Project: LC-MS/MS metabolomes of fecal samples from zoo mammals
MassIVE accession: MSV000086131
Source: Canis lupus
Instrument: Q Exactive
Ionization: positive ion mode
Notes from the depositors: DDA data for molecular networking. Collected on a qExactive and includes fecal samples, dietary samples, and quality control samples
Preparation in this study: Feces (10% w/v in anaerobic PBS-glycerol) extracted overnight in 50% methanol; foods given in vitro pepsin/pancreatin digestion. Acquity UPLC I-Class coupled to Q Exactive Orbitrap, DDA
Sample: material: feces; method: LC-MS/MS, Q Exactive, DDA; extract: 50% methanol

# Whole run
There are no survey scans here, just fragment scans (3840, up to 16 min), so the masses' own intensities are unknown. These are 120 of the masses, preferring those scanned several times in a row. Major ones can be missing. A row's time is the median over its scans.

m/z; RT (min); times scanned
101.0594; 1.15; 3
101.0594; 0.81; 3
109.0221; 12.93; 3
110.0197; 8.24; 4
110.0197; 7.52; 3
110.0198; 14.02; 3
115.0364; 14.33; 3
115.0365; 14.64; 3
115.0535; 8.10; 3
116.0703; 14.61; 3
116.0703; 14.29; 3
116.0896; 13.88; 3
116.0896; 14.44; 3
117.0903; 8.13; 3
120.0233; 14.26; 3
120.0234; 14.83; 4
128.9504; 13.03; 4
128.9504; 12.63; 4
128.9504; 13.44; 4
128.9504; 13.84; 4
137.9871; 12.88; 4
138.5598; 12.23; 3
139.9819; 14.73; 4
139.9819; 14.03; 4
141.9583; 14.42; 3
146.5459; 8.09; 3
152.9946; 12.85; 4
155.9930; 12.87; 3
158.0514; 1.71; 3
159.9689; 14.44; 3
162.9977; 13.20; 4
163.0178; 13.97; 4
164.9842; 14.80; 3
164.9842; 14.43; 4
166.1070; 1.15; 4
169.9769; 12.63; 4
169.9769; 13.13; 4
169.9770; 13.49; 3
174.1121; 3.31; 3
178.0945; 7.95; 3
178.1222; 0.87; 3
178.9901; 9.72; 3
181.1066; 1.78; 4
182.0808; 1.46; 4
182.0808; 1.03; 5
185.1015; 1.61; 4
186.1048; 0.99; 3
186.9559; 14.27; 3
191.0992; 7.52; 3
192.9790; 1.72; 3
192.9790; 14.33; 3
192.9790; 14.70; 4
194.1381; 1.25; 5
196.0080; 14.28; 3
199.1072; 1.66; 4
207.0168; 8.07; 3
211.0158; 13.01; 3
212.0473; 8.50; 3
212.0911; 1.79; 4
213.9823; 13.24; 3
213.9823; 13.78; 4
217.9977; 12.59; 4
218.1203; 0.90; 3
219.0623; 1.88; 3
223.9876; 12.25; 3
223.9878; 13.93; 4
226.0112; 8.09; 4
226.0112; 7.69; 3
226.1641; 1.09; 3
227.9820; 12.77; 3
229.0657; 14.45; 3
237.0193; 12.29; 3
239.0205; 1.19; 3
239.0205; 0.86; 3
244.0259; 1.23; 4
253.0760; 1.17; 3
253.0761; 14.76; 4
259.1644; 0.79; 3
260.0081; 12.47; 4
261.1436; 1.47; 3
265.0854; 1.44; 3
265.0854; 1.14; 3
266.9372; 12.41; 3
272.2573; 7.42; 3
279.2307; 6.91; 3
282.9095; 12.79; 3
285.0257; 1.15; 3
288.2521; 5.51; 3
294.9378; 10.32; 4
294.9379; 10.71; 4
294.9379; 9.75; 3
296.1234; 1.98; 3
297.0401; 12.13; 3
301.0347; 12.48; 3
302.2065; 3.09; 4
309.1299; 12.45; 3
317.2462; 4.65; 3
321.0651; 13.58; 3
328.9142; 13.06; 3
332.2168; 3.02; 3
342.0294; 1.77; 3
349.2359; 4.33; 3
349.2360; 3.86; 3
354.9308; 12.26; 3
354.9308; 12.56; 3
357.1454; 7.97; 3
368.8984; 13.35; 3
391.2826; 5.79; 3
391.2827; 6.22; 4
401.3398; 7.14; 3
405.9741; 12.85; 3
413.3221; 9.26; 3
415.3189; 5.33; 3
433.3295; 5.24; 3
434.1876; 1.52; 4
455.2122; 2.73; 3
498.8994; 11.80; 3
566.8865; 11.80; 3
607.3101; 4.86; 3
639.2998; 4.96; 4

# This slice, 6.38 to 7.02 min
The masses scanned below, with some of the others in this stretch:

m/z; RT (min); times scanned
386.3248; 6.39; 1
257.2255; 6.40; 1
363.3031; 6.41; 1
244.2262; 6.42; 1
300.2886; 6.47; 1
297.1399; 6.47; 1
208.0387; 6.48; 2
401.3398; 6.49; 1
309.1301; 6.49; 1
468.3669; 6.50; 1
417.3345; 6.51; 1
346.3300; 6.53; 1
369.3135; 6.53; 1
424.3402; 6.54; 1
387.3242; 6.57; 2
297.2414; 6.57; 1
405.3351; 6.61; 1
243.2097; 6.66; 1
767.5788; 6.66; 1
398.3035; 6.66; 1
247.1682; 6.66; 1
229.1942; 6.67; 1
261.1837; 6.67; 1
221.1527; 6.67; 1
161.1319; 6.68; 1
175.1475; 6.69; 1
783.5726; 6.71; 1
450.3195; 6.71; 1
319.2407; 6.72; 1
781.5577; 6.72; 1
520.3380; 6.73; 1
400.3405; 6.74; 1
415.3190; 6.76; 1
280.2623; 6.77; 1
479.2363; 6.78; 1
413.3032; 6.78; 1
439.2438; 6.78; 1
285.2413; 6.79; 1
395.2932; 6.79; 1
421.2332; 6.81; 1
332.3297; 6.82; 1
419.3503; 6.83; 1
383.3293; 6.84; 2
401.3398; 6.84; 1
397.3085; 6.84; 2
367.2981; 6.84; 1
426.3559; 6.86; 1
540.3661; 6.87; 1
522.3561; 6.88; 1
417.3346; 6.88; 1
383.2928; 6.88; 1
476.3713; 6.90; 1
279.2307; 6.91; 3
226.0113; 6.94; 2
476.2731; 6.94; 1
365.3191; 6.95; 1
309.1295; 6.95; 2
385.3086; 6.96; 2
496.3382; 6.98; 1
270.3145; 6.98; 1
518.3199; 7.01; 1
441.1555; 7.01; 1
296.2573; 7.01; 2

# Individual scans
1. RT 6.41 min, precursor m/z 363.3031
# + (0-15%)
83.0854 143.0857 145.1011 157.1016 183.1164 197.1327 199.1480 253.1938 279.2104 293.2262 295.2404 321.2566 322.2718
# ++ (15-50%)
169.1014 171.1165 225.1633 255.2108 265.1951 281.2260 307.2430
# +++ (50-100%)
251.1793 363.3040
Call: Ion formula probably C27H39+.
Peaks: 363.3040 precursor | 321.2566 C24H33+ (loss of C3H6) | 307.2430 C23H31+ (loss of C4H8) | 293.2262 C22H29+ (loss of C5H10) | 281.2260 C21H29+ (loss of C6H10) | 279.2104 C21H27+ (loss of C6H12) | 265.1951 C20H25+ (loss of C7H14) | 255.2108 C19H27+ | 251.1793 C19H23+ | 225.1633 C17H21+ | 199.1480 C15H19+ | 197.1327 C15H17+ | 183.1164 C14H15+ | 171.1165 C13H15+ | 169.1014 C13H13+ | 157.1016 C12H13+ | 145.1011 C11H13+ | 143.0857 C11H11+ | 83.0854 C6H11+

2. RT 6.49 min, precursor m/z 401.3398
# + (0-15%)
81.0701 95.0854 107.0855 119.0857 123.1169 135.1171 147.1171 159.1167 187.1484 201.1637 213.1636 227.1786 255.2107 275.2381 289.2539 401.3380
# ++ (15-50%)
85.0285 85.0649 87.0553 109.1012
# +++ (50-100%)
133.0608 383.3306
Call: Ion formula probably C27H45O2+.
Chance of each structure for C27H44O2 [M+H]+: 6% 27alpha-Hydroxy-8-dehydrocholesterol, CC(CO)CCCC(C)C1CCC2C3=C(CCC21C)C1(C)CCC(O)CC1=CC3 | 5% CC(CO)CCCC(C)C1(C)CCC2=C1CCC1C2CC=C2CC(O)CCC21C | 3% cholesta-5,7-dien-3beta,25-diol, CC(CCCC(C)(C)O)C1CCC2C3=CC=C4CC(O)CCC4(C)C3CCC21C | 86% not listed
Peaks: 401.3380 precursor | 383.3306 C27H43O+ (loss of H2O) | 255.2107 C19H27+ | 227.1786 C17H23+ | 213.1636 C16H21+ | 201.1637 C15H21+ | 187.1484 C14H19+ | 159.1167 C12H15+ | 147.1171 C11H15+ | 135.1171 C10H15+ | 123.1169 C9H15+ | 119.0857 C9H11+ | 109.1012 C8H13+ | 107.0855 C8H11+ | 95.0854 C7H11+ | 85.0649 C5H9O+ | 85.0285 C4H5O2+ | 81.0701 C6H9+

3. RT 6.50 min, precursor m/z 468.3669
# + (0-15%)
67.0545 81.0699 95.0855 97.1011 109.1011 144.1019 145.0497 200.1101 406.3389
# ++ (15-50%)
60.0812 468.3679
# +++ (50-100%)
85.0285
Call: acylcarnitine; CAR 20:2;O; C27H49NO5; [M+H]+. Only the carbons, unsaturation and extra oxygens of the chain are known.
Peaks: 468.3679 precursor | 145.0497 C6H9O4+ | 144.1019 C7H14NO2+ | 95.0855 C7H11+ | 85.0285 C4H5O2+ | 81.0699 C6H9+ | 60.0812 C3H10N+

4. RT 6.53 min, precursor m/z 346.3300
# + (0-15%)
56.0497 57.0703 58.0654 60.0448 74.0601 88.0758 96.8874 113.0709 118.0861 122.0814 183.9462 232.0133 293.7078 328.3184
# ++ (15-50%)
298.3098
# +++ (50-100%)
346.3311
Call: Ion formula C20H44NO3+; adduct and structure open. Likely class: Organonitrogen compounds.
Chance of each structure for C20H44NO3 [M]+: 14% CCCCCCCCCCCCCCCC[N+](O)(CCO)CCO (in silico) | 3% CCCCCCCCCCCCCCCC[N+](CO)(CO)CCO (in silico) | 83% not listed
Peaks: 346.3311 precursor | 298.3098 C19H40NO+ (loss of CH4O2) | 122.0814 C4H12NO3+ | 118.0861 C5H12NO2+ | 88.0758 C4H10NO+ | 74.0601 C3H8NO+ | 60.0448 C2H6NO+ | 58.0654 C3H8N+ | 57.0703 C4H9+ | 56.0497 C3H6N+

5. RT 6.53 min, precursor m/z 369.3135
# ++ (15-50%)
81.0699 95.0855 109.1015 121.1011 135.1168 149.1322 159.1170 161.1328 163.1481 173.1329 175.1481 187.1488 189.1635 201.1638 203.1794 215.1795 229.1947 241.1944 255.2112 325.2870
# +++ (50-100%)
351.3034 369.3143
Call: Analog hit: Lithocholic acid | CC(CCC(=O)O)C1CCC2C3CCC4CC(O)CCC4(C)C3CCC12C | [M+H-2H2O]+ | delta +28.0313 | +C2H4. Ion formula C26H41O+. Treat the relationship as a lead only.
Peaks: 369.3143 precursor | 351.3034 C26H39+ (loss of H2O) | 255.2112 C19H27+ | 241.1944 C18H25+ | 229.1947 C17H25+ | 215.1795 C16H23+ | 203.1794 C15H23+ | 201.1638 C15H21+ | 189.1635 C14H21+ | 187.1488 C14H19+ | 175.1481 C13H19+ | 173.1329 C13H17+ | 163.1481 C12H19+ | 161.1328 C12H17+ | 159.1170 C12H15+ | 149.1322 C11H17+ | 135.1168 C10H15+ | 121.1011 C9H13+ | 109.1015 C8H13+ | 95.0855 C7H11+ | 81.0699 C6H9+

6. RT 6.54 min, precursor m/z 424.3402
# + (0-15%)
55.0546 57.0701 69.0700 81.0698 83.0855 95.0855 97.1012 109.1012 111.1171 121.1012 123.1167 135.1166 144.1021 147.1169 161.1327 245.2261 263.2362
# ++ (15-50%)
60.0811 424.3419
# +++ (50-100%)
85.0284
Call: Ion formula C25H46NO4+; adduct and structure open. Likely class: Fatty Acyls.
Peaks: 424.3419 precursor | 97.1012 C7H13+ | 85.0284 C4H5O2+ | 83.0855 C6H11+ | 69.0700 C5H9+ | 60.0811 C3H10N+

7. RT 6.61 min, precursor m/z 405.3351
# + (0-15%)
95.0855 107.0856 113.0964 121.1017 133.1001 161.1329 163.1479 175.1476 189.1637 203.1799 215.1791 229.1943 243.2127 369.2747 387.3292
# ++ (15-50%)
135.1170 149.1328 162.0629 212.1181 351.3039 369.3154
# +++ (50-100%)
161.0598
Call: Ion formula C26H45O3+; adduct and structure open. Likely class: Steroids and steroid derivatives.
Chance of each structure for C26H44O3 [M+H]+: 7% CC12CCC3C(CCC4CC(O)CCC43C)C1CCC2CCCC1(O)CCOC1 | 5% CC=C1C(O)C2C(CCC3(C)C(C(C)CCCO)CCC23)C2(C)CCC(O)CC12 | 88% not listed
Peaks: 369.3154 C26H41O+ (loss of 2 H2O) | 351.3039 C26H39+ (loss of 3 H2O) | 229.1943 C17H25+ | 215.1791 C16H23+ | 203.1799 C15H23+ | 189.1637 C14H21+ | 175.1476 C13H19+ | 163.1479 C12H19+ | 161.1329 C12H17+ | 161.0598 C10H9O2+ | 149.1328 C11H17+ | 135.1170 C10H15+ | 121.1017 C9H13+ | 113.0964 C7H13O+ | 107.0856 C8H11+ | 95.0855 C7H11+

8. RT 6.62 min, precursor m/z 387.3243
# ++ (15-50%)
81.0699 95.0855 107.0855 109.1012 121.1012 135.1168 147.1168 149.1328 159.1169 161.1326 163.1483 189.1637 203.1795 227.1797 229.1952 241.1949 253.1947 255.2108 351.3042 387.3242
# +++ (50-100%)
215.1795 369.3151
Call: Ion formula C26H43O2+; adduct and structure open. Likely class: Steroids and steroid derivatives.
Chance of each structure for C26H42O2 [M+H]+: 8% CC(=O)CCCC(C)C1CCC2C3CC=C4CC(O)CCC4(C)C3CCC12C | 6% CCC(=O)CCC(C)C1CCC2C3CC=C4CC(O)CCC4(C)C3CCC12C | 86% not listed
Peaks: 387.3242 precursor | 369.3151 C26H41O+ (loss of H2O) | 351.3042 C26H39+ (loss of 2 H2O) | 255.2108 C19H27+ | 241.1949 C18H25+ | 229.1952 C17H25+ | 227.1797 C17H23+ | 215.1795 C16H23+ | 203.1795 C15H23+ | 189.1637 C14H21+ | 163.1483 C12H19+ | 161.1326 C12H17+ | 159.1169 C12H15+ | 149.1328 C11H17+ | 147.1168 C11H15+ | 135.1168 C10H15+ | 121.1012 C9H13+ | 109.1012 C8H13+ | 107.0855 C8H11+ | 95.0855 C7H11+ | 81.0699 C6H9+

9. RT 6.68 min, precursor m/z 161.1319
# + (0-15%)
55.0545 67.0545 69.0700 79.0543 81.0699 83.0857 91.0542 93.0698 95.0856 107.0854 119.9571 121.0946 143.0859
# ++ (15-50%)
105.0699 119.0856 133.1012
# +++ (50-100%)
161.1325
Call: Ion formula C12H17+; adduct and structure open.
Peaks: 161.1325 precursor | 133.1012 C10H13+ (loss of C2H4) | 119.0856 C9H11+ (loss of C3H6) | 105.0699 C8H9+ (loss of C4H8) | 95.0856 C7H11+ (loss of C5H6) | 93.0698 C7H9+ (loss of C5H8) | 91.0542 C7H7+ (loss of C5H10) | 81.0699 C6H9+ (loss of C6H8) | 79.0543 C6H7+ (loss of C6H10) | 69.0700 C5H9+ (loss of C7H8) | 67.0545 C5H7+ (loss of C7H10)

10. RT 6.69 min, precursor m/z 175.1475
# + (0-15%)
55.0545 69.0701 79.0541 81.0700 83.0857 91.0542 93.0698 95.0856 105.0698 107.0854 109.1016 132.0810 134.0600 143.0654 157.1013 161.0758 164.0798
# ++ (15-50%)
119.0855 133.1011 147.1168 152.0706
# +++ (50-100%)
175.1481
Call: Ion formula C13H19+; adduct and structure open.
Chance of each structure for C13H20O [M+H-H2O]+: 12% 2,5,5-trimethyl-1,3,6,7-tetrahydronaphthalen-2-ol, CC1(O)CC=C2C(=CCCC2(C)C)C1 | 3% CC1=CC2=CC(O)CC(C)(C)C2CC1 (in silico) | 85% not listed
Peaks: 175.1481 precursor | 147.1168 C11H15+ (loss of C2H4) | 133.1011 C10H13+ (loss of C3H6) | 119.0855 C9H11+ (loss of C4H8) | 109.1016 C8H13+ (loss of C5H6) | 107.0854 C8H11+ (loss of C5H8) | 105.0698 C8H9+ (loss of C5H10) | 95.0856 C7H11+ (loss of C6H8) | 93.0698 C7H9+ (loss of C6H10) | 91.0542 C7H7+ (loss of C6H12) | 81.0700 C6H9+ (loss of C7H10)

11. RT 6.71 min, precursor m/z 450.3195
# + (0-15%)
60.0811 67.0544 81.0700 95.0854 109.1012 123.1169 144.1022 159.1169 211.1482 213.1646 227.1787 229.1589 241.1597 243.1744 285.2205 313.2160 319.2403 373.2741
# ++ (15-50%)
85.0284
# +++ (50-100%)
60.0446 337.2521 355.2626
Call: Ion formula probably C26H44NO5+. Likely class: Steroids and steroid derivatives.
Peaks: 373.2741 C24H37O3+ (loss of C2H7NO2) | 355.2626 C24H35O2+ | 337.2521 C24H33O+ | 285.2205 C20H29O+ | 227.1787 C17H23+ | 213.1646 C16H21+ | 109.1012 C8H13+ | 95.0854 C7H11+ | 85.0284 C4H5O2+ | 81.0700 C6H9+ | 67.0544 C5H7+

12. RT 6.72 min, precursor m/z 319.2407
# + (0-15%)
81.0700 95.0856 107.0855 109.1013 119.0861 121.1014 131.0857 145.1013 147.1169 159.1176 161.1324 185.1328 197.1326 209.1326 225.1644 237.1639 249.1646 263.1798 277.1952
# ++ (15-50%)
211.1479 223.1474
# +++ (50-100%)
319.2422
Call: Ion formula probably C24H31+. May be an in-source fragment.
Peaks: 319.2422 precursor | 277.1952 C21H25+ (loss of C3H6) | 263.1798 C20H23+ (loss of C4H8) | 249.1646 C19H21+ (loss of C5H10) | 237.1639 C18H21+ (loss of C6H10) | 225.1644 C17H21+ (loss of C7H10) | 223.1474 C17H19+ (loss of C7H12) | 211.1479 C16H19+ | 209.1326 C16H17+ | 197.1326 C15H17+ | 185.1328 C14H17+ | 161.1324 C12H17+ | 159.1176 C12H15+ | 147.1169 C11H15+ | 145.1013 C11H13+ | 131.0857 C10H11+ | 121.1014 C9H13+ | 119.0861 C9H11+ | 109.1013 C8H13+ | 107.0855 C8H11+ | 95.0856 C7H11+ | 81.0700 C6H9+

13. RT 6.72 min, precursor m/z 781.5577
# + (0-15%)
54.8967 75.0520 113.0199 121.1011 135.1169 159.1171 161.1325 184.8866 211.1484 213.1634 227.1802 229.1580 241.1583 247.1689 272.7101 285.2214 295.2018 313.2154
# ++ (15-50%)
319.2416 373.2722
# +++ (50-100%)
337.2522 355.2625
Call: Ion formula C48H77O8+; adduct and structure open. Likely class: Steroids and steroid derivatives.
Peaks: 355.2625 C24H35O2+ | 337.2522 C24H33O+ | 319.2416 C24H31+ | 213.1634 C16H21+

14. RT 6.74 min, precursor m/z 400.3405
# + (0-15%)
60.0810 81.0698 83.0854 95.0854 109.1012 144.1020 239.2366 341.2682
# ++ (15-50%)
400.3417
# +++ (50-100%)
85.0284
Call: Ion formula C23H46NO4+; adduct and structure open. Likely class: Fatty Acyls.
Peaks: 400.3417 precursor | 341.2682 C20H37O4+ (loss of C3H9N) | 85.0284 C4H5O2+ | 60.0810 C3H10N+

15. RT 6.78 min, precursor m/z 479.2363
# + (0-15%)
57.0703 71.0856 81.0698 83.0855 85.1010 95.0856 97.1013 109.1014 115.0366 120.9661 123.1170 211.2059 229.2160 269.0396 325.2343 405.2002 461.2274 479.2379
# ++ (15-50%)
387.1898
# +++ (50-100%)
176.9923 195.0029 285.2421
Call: Lipid LPG 14:0 (C20H41O9P, [M+Na]+); chains and positions are not fixed.
Peaks: 479.2379 precursor | 461.2274 C20H39NaO8P+ (loss of H2O) | 405.2002 C17H35NaO7P+ (loss of C3H6O2) | 387.1898 C17H33NaO6P+ (loss of C3H8O3) | 285.2421 C17H33O3+ | 269.0396 C6H15NaO8P+ | 195.0029 C3H9NaO6P+ | 176.9923 C3H7NaO5P+ | 95.0856 C7H11+ | 71.0856 C5H11+ | 57.0703 C4H9+

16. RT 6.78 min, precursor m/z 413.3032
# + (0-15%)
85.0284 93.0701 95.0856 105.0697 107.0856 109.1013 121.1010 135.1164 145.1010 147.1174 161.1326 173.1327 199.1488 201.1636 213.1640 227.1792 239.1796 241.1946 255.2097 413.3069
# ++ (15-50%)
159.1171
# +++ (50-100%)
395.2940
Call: Level 3: related to the [M+H-2H2O]+ ion of trihydroxycholestanoic acid, CC(CCCC(C)C1CCC2C3C(O)CC4CC(O)CCC4(C)C3CC(O)C12C)C(=O)O, with -H2 (-2.0157 Da). That gives C27H41O3+. The link is tentative.
Peaks: 413.3069 precursor | 395.2940 C27H39O2+ (loss of H2O) | 255.2097 C19H27+ | 241.1946 C18H25+ | 239.1796 C18H23+ | 227.1792 C17H23+ | 213.1640 C16H21+ | 201.1636 C15H21+ | 199.1488 C15H19+ | 173.1327 C13H17+ | 161.1326 C12H17+ | 159.1171 C12H15+ | 147.1174 C11H15+ | 145.1010 C11H13+ | 135.1164 C10H15+ | 121.1010 C9H13+ | 109.1013 C8H13+ | 107.0856 C8H11+ | 105.0697 C8H9+ | 95.0856 C7H11+ | 93.0701 C7H9+

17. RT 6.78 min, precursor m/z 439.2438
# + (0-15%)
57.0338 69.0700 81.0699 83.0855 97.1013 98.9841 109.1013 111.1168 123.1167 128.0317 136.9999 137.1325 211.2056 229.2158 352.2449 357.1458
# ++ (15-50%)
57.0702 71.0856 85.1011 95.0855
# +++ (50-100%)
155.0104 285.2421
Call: Elutes with scan 15, and together they fit one molecule, C20H41O9P, as [M+Na]+ there and [M+H-H2O]+ here. So this ion is probably C20H40O8P+.
Peaks: 285.2421 C17H33O3+ | 211.2056 C14H27O+ | 155.0104 C3H8O5P+ | 136.9999 C3H6O4P+ | 123.1167 C9H15+ | 111.1168 C8H15+ | 109.1013 C8H13+ | 98.9841 H4O4P+ | 97.1013 C7H13+ | 95.0855 C7H11+ | 85.1011 C6H13+ | 83.0855 C6H11+ | 81.0699 C6H9+ | 71.0856 C5H11+ | 69.0700 C5H9+ | 57.0702 C4H9+ | 57.0338 C3H5O+

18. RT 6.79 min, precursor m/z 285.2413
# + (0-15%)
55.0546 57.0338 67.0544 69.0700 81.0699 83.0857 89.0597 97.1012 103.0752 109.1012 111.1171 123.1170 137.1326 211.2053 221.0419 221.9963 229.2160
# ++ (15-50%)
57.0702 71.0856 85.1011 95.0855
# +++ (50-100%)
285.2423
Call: Ion formula C17H33O3+; adduct and structure open. Likely class: Glycerolipids.
Peaks: 285.2423 precursor | 229.2160 C14H29O2+ (loss of C3H4O) | 211.2053 C14H27O+ (loss of C3H6O2) | 137.1326 C10H17+ | 123.1170 C9H15+ | 111.1171 C8H15+ | 109.1012 C8H13+ | 103.0752 C5H11O2+ | 97.1012 C7H13+ | 95.0855 C7H11+ | 85.1011 C6H13+ | 83.0857 C6H11+ | 81.0699 C6H9+ | 71.0856 C5H11+ | 69.0700 C5H9+ | 67.0544 C5H7+ | 57.0702 C4H9+ | 57.0338 C3H5O+ | 55.0546 C4H7+

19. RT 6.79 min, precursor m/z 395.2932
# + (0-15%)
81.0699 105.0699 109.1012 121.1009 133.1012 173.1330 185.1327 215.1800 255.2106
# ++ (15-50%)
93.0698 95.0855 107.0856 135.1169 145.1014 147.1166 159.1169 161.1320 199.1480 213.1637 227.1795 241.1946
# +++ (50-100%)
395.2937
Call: Ion formula C27H39O2+; adduct and structure open. Likely class: Steroids and steroid derivatives.
Peaks: 395.2937 precursor | 255.2106 C19H27+ | 241.1946 C18H25+ | 227.1795 C17H23+ | 215.1800 C16H23+ | 213.1637 C16H21+ | 199.1480 C15H19+ | 185.1327 C14H17+ | 173.1330 C13H17+ | 161.1320 C12H17+ | 159.1169 C12H15+ | 147.1166 C11H15+ | 145.1014 C11H13+ | 135.1169 C10H15+ | 133.1012 C10H13+ | 121.1009 C9H13+ | 109.1012 C8H13+ | 107.0856 C8H11+ | 105.0699 C8H9+ | 95.0855 C7H11+ | 93.0698 C7H9+ | 81.0699 C6H9+

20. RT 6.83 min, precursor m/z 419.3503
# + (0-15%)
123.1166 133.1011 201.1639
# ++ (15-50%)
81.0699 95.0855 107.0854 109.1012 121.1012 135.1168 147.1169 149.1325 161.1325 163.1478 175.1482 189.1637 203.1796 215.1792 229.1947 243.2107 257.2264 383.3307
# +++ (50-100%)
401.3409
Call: Level 3: related to the [M+H-H2O]+ ion of 5beta-Cholestane-3alpha,7alpha,26-triol, CC(CO)CCCC(C)C1CCC2C3C(O)CC4CC(O)CCC4(C)C3CCC12C, with +O (+15.9949 Da). Ion formula C27H47O3+. Reads as an extra oxygen (hydroxylated or oxidized form). Treat the relationship as a lead only.
Peaks: 401.3409 C27H45O2+ (loss of H2O) | 383.3307 C27H43O+ (loss of 2 H2O) | 257.2264 C19H29+ | 243.2107 C18H27+ | 229.1947 C17H25+ | 215.1792 C16H23+ | 203.1796 C15H23+ | 201.1639 C15H21+ | 189.1637 C14H21+ | 175.1482 C13H19+ | 163.1478 C12H19+ | 161.1325 C12H17+ | 149.1325 C11H17+ | 147.1169 C11H15+ | 135.1168 C10H15+ | 133.1011 C10H13+ | 123.1166 C9H15+ | 121.1012 C9H13+ | 109.1012 C8H13+ | 107.0854 C8H11+ | 95.0855 C7H11+

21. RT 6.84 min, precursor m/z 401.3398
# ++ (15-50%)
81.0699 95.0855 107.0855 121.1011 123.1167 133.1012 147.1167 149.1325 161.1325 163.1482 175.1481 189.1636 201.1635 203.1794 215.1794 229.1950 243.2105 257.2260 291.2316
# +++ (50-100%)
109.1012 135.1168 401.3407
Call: Level 3: related to the [M+H-H2O]+ ion of 24(S)-hydroxycholesterol, CC(C)C(O)CCC(C)C1CCC2C3CC=C4CC(O)CCC4(C)C3CCC12C, with +O (+15.9949 Da). That gives C27H45O2+. Probably an extra oxygen (hydroxylated or oxidized form); the site is not known. The link is tentative.
Peaks: 401.3407 precursor | 257.2260 C19H29+ | 229.1950 C17H25+ | 215.1794 C16H23+ | 203.1794 C15H23+ | 201.1635 C15H21+ | 189.1636 C14H21+ | 175.1481 C13H19+ | 163.1482 C12H19+ | 161.1325 C12H17+ | 149.1325 C11H17+ | 147.1167 C11H15+ | 135.1168 C10H15+ | 133.1012 C10H13+ | 123.1167 C9H15+ | 121.1011 C9H13+ | 109.1012 C8H13+ | 107.0855 C8H11+ | 95.0855 C7H11+ | 81.0699 C6H9+

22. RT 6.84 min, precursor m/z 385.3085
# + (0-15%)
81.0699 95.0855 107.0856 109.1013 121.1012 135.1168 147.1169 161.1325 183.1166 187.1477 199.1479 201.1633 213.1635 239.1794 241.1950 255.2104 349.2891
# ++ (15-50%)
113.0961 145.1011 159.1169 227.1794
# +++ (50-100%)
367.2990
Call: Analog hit: Lithocholic acid | CC(CCC(=O)O)C1CCC2C3CCC4CC(O)CCC4(C)C3CCC12C | [M+H-2H2O]+ | delta +44.0262 | +C2H4O. Ion formula C26H41O2+. Treat the relationship as a lead only.
Peaks: 367.2990 C26H39O+ (loss of H2O) | 255.2104 C19H27+ | 241.1950 C18H25+ | 227.1794 C17H23+ | 213.1635 C16H21+ | 201.1633 C15H21+ | 199.1479 C15H19+ | 187.1477 C14H19+ | 161.1325 C12H17+ | 159.1169 C12H15+ | 147.1169 C11H15+ | 145.1011 C11H13+ | 135.1168 C10H15+ | 121.1012 C9H13+ | 109.1013 C8H13+ | 107.0856 C8H11+ | 95.0855 C7H11+ | 81.0699 C6H9+

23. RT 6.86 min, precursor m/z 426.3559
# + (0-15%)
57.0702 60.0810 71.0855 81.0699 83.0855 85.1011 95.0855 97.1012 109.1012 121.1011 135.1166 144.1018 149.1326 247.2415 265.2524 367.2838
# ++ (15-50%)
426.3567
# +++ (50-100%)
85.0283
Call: Ion formula C25H48NO4+; adduct and structure open. Likely class: Fatty Acyls.
Peaks: 426.3567 precursor | 85.0283 C4H5O2+ | 60.0810 C3H10N+

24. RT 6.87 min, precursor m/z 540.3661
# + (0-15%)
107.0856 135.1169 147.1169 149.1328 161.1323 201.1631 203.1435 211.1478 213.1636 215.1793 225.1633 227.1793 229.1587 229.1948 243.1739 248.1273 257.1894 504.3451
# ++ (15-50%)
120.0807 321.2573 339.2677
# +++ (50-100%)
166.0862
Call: [M+H]+, C33H49NO5, CC(CCC(=O)NC(Cc1ccccc1)C(=O)O)C1CCC2C3CCC4CC(O)CCC4(C)C3CC(O)C12C, Phe-DCA [level 2] Could also be Phenylalanine conjugated chenodeoxycholic acid (CC(CCC(=O)NC(Cc1ccccc1)C(=O)O)C1CCC2C3C(O)CC4CC(O)CCC4(C)C3CCC12C).
Peaks: 339.2677 C24H35O+ | 321.2573 C24H33+ | 257.1894 C18H25O+ | 248.1273 C14H18NO3+ | 243.1739 C17H23O+ | 229.1948 C17H25+ | 229.1587 C16H21O+ | 227.1793 C17H23+ | 225.1633 C17H21+ | 215.1793 C16H23+ | 213.1636 C16H21+ | 211.1478 C16H19+ | 203.1435 C14H19O+ | 201.1631 C15H21+ | 166.0862 C9H12NO2+ | 161.1323 C12H17+ | 149.1328 C11H17+ | 147.1169 C11H15+ | 135.1169 C10H15+ | 120.0807 C8H10N+ | 107.0856 C8H11+

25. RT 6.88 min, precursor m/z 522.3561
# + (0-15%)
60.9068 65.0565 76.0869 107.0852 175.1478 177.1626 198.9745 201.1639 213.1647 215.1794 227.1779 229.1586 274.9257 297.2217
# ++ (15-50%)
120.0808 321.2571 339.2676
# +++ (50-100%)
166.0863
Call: Appears at about the same time as scan 24, and the two masses fit one molecule, C33H49NO5, as [M+H]+ there and [M+H-H2O]+ here. The ion is then C33H48NO4+.
Peaks: 339.2676 C24H35O+ | 321.2571 C24H33+ | 229.1586 C16H21O+ | 215.1794 C16H23+ | 166.0863 C9H12NO2+ | 120.0808 C8H10N+

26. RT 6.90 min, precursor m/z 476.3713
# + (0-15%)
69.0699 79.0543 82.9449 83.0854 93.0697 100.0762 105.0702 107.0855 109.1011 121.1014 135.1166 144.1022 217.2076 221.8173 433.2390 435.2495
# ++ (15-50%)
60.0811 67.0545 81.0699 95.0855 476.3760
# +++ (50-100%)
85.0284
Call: Ion formula C29H50NO4+; adduct and structure open. Likely class: Fatty Acyls.
Peaks: 476.3760 precursor | 144.1022 C7H14NO2+ | 135.1166 C10H15+ | 121.1014 C9H13+ | 109.1011 C8H13+ | 107.0855 C8H11+ | 95.0855 C7H11+ | 93.0697 C7H9+ | 85.0284 C4H5O2+ | 81.0699 C6H9+ | 79.0543 C6H7+ | 69.0699 C5H9+ | 67.0545 C5H7+ | 60.0811 C3H10N+

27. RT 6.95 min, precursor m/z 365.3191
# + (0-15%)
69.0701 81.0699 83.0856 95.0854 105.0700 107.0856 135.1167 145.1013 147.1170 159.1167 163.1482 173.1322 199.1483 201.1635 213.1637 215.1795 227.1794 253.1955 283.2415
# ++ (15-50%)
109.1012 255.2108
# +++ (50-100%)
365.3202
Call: Ion formula C27H41+; adduct and structure open. Likely class: Steroids and steroid derivatives.
Peaks: 365.3202 precursor | 283.2415 C21H31+ (loss of C6H10) | 255.2108 C19H27+ | 253.1955 C19H25+ | 227.1794 C17H23+ | 215.1795 C16H23+ | 213.1637 C16H21+ | 201.1635 C15H21+ | 199.1483 C15H19+ | 173.1322 C13H17+ | 163.1482 C12H19+ | 159.1167 C12H15+ | 147.1170 C11H15+ | 145.1013 C11H13+ | 135.1167 C10H15+ | 109.1012 C8H13+ | 107.0856 C8H11+ | 105.0700 C8H9+ | 95.0854 C7H11+ | 83.0856 C6H11+ | 81.0699 C6H9+ | 69.0701 C5H9+

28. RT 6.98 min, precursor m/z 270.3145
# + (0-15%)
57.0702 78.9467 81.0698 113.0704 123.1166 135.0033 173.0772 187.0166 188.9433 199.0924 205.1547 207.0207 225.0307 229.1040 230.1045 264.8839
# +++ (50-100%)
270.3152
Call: Ion formula probably C18H40N+.

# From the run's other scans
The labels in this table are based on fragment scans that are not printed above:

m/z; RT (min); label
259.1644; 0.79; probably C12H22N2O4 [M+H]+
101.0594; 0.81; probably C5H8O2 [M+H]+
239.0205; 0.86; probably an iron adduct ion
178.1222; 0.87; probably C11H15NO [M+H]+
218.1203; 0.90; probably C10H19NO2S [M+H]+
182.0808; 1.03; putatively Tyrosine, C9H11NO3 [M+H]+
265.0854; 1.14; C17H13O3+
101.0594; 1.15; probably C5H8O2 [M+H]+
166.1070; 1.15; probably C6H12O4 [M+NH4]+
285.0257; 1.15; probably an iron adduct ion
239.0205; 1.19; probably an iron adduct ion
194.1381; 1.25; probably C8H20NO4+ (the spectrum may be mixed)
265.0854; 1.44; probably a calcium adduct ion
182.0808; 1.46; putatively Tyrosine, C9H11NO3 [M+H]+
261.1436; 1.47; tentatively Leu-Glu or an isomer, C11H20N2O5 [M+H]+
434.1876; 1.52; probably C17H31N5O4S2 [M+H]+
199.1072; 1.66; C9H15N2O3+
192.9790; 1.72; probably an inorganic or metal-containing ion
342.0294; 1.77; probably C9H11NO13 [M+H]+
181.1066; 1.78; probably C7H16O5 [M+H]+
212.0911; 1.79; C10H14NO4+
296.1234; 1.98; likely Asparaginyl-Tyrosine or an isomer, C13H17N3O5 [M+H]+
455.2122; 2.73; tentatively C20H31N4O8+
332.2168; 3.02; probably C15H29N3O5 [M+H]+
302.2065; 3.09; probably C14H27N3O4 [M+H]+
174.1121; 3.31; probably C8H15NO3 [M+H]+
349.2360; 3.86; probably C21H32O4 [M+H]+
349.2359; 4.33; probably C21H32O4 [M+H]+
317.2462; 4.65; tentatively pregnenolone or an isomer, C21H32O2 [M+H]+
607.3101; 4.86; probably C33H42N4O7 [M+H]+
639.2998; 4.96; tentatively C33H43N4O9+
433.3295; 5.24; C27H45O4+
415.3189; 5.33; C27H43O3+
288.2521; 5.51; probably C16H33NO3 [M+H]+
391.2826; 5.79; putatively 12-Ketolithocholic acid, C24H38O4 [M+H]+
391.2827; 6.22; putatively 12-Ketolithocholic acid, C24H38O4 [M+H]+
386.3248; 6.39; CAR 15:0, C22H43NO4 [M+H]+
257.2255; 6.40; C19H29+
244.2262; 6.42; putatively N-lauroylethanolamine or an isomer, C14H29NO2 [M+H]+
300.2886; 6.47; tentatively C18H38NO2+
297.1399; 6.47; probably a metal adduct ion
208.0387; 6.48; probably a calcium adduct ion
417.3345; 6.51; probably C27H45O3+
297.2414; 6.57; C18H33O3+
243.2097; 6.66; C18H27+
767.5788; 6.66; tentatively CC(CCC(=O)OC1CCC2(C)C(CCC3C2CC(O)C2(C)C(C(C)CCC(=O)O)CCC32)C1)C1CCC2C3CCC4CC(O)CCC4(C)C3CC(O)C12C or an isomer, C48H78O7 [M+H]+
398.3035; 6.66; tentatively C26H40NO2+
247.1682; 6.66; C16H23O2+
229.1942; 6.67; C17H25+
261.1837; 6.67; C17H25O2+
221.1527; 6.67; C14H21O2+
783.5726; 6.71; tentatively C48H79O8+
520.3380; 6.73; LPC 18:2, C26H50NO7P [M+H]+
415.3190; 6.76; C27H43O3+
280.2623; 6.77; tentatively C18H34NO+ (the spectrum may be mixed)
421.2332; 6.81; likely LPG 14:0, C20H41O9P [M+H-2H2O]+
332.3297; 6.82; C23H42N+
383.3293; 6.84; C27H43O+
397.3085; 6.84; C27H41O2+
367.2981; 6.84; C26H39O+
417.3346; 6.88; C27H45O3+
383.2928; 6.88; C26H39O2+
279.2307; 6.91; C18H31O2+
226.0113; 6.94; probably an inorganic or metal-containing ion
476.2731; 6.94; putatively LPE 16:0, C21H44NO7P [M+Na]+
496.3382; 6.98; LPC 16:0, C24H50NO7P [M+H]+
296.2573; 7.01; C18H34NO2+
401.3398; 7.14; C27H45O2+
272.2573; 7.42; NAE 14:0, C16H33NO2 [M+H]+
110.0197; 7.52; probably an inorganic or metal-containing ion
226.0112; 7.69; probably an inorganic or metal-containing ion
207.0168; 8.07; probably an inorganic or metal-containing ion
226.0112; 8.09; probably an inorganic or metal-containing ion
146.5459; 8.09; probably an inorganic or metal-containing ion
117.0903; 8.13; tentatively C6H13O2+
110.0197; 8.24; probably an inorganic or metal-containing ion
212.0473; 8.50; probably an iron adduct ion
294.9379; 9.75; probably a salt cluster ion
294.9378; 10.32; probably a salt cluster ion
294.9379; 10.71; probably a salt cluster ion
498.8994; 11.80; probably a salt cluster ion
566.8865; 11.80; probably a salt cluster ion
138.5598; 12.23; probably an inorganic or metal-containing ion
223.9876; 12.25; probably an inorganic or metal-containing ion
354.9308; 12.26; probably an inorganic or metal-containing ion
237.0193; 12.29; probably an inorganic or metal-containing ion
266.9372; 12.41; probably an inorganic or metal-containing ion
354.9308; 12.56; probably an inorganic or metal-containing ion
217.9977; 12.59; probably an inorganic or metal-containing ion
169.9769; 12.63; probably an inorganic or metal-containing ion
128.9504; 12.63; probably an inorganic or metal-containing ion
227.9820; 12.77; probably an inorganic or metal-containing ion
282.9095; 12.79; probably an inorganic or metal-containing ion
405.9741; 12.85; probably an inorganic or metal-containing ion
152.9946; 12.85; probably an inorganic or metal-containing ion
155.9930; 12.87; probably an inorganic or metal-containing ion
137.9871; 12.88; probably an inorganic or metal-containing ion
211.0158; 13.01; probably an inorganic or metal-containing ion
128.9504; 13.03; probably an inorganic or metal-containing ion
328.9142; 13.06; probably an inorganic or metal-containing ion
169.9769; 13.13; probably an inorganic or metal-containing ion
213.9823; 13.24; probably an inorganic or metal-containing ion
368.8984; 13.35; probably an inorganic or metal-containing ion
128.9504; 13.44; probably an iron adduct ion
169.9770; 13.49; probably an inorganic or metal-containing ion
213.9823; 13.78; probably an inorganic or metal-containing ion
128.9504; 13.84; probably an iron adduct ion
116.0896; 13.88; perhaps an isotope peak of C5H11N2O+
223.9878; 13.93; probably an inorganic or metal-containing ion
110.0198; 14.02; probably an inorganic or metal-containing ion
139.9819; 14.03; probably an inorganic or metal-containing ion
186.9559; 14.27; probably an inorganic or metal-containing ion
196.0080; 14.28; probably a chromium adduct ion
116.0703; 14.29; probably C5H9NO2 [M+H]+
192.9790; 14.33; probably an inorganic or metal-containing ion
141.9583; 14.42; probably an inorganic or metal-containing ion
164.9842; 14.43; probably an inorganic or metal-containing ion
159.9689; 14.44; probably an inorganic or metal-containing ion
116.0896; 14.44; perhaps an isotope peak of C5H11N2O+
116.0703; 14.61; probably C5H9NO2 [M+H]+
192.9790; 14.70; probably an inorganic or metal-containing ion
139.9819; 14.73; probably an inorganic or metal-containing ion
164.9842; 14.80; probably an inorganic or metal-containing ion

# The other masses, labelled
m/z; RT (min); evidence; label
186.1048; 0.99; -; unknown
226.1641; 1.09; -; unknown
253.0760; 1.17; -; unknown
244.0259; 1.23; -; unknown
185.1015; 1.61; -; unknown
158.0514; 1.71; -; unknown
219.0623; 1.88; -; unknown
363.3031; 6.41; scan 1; tentatively C27H39+
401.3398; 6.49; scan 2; tentatively C27H45O2+
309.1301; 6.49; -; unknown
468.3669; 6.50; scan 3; CAR 20:2;O, C27H49NO5 [M+H]+
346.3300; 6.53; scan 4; C20H44NO3+
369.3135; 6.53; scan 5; C26H41O+
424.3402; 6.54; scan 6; C25H46NO4+
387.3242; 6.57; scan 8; C26H43O2+
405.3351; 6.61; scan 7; C26H45O3+
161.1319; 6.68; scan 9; C12H17+
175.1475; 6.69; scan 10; C13H19+
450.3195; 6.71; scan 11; tentatively C26H44NO5+
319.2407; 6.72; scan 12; tentatively C24H31+
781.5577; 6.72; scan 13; C48H77O8+
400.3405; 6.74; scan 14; C23H46NO4+
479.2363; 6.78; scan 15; LPG 14:0, C20H41O9P [M+Na]+
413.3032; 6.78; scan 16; C27H41O3+
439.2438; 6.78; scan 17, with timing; probably [M+H-H2O]+ of the molecule that gives 479.2363 (LPG 14:0)
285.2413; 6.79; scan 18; C17H33O3+
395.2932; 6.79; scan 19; C27H39O2+
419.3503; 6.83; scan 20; C27H47O3+
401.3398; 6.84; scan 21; C27H45O2+
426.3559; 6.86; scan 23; C25H48NO4+
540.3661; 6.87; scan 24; putatively Phe-DCA or an isomer, C33H49NO5 [M+H]+
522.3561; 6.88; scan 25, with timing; probably [M+H-H2O]+ of the molecule that gives 540.3661 (putatively Phe-DCA or an isomer)
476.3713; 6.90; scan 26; C29H50NO4+
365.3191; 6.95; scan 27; C27H41+
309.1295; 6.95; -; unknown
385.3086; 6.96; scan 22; C26H41O2+
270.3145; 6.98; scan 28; tentatively C18H40N+
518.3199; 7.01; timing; probably [M+Na]+ of the molecule that gives 496.3382 (LPC 16:0)
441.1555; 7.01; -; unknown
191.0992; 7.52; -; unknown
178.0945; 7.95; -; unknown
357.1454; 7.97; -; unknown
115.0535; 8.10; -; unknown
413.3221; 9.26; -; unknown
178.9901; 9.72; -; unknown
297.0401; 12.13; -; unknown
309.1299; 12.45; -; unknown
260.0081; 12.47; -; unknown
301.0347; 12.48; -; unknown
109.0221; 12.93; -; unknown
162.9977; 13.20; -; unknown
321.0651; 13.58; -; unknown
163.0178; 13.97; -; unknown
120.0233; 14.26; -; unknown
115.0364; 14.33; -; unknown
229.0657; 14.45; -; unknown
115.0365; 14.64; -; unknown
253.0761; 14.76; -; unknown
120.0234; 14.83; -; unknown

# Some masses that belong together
- At 6.78 min, 2 masses probably come from one molecule, LPG 14:0 (C20H41O9P): 479.2363 [M+Na]+ and 439.2438 [M+H-H2O]+.
- At 6.87 min, 2 masses probably come from one molecule, putatively Phe-DCA or an isomer (C33H49NO5): 540.3661 [M+H]+ and 522.3561 [M+H-H2O]+.
- At 6.98 min, 2 masses probably come from one molecule, LPC 16:0 (C24H50NO7P): 496.3382 [M+H]+ and 518.3199 [M+Na]+.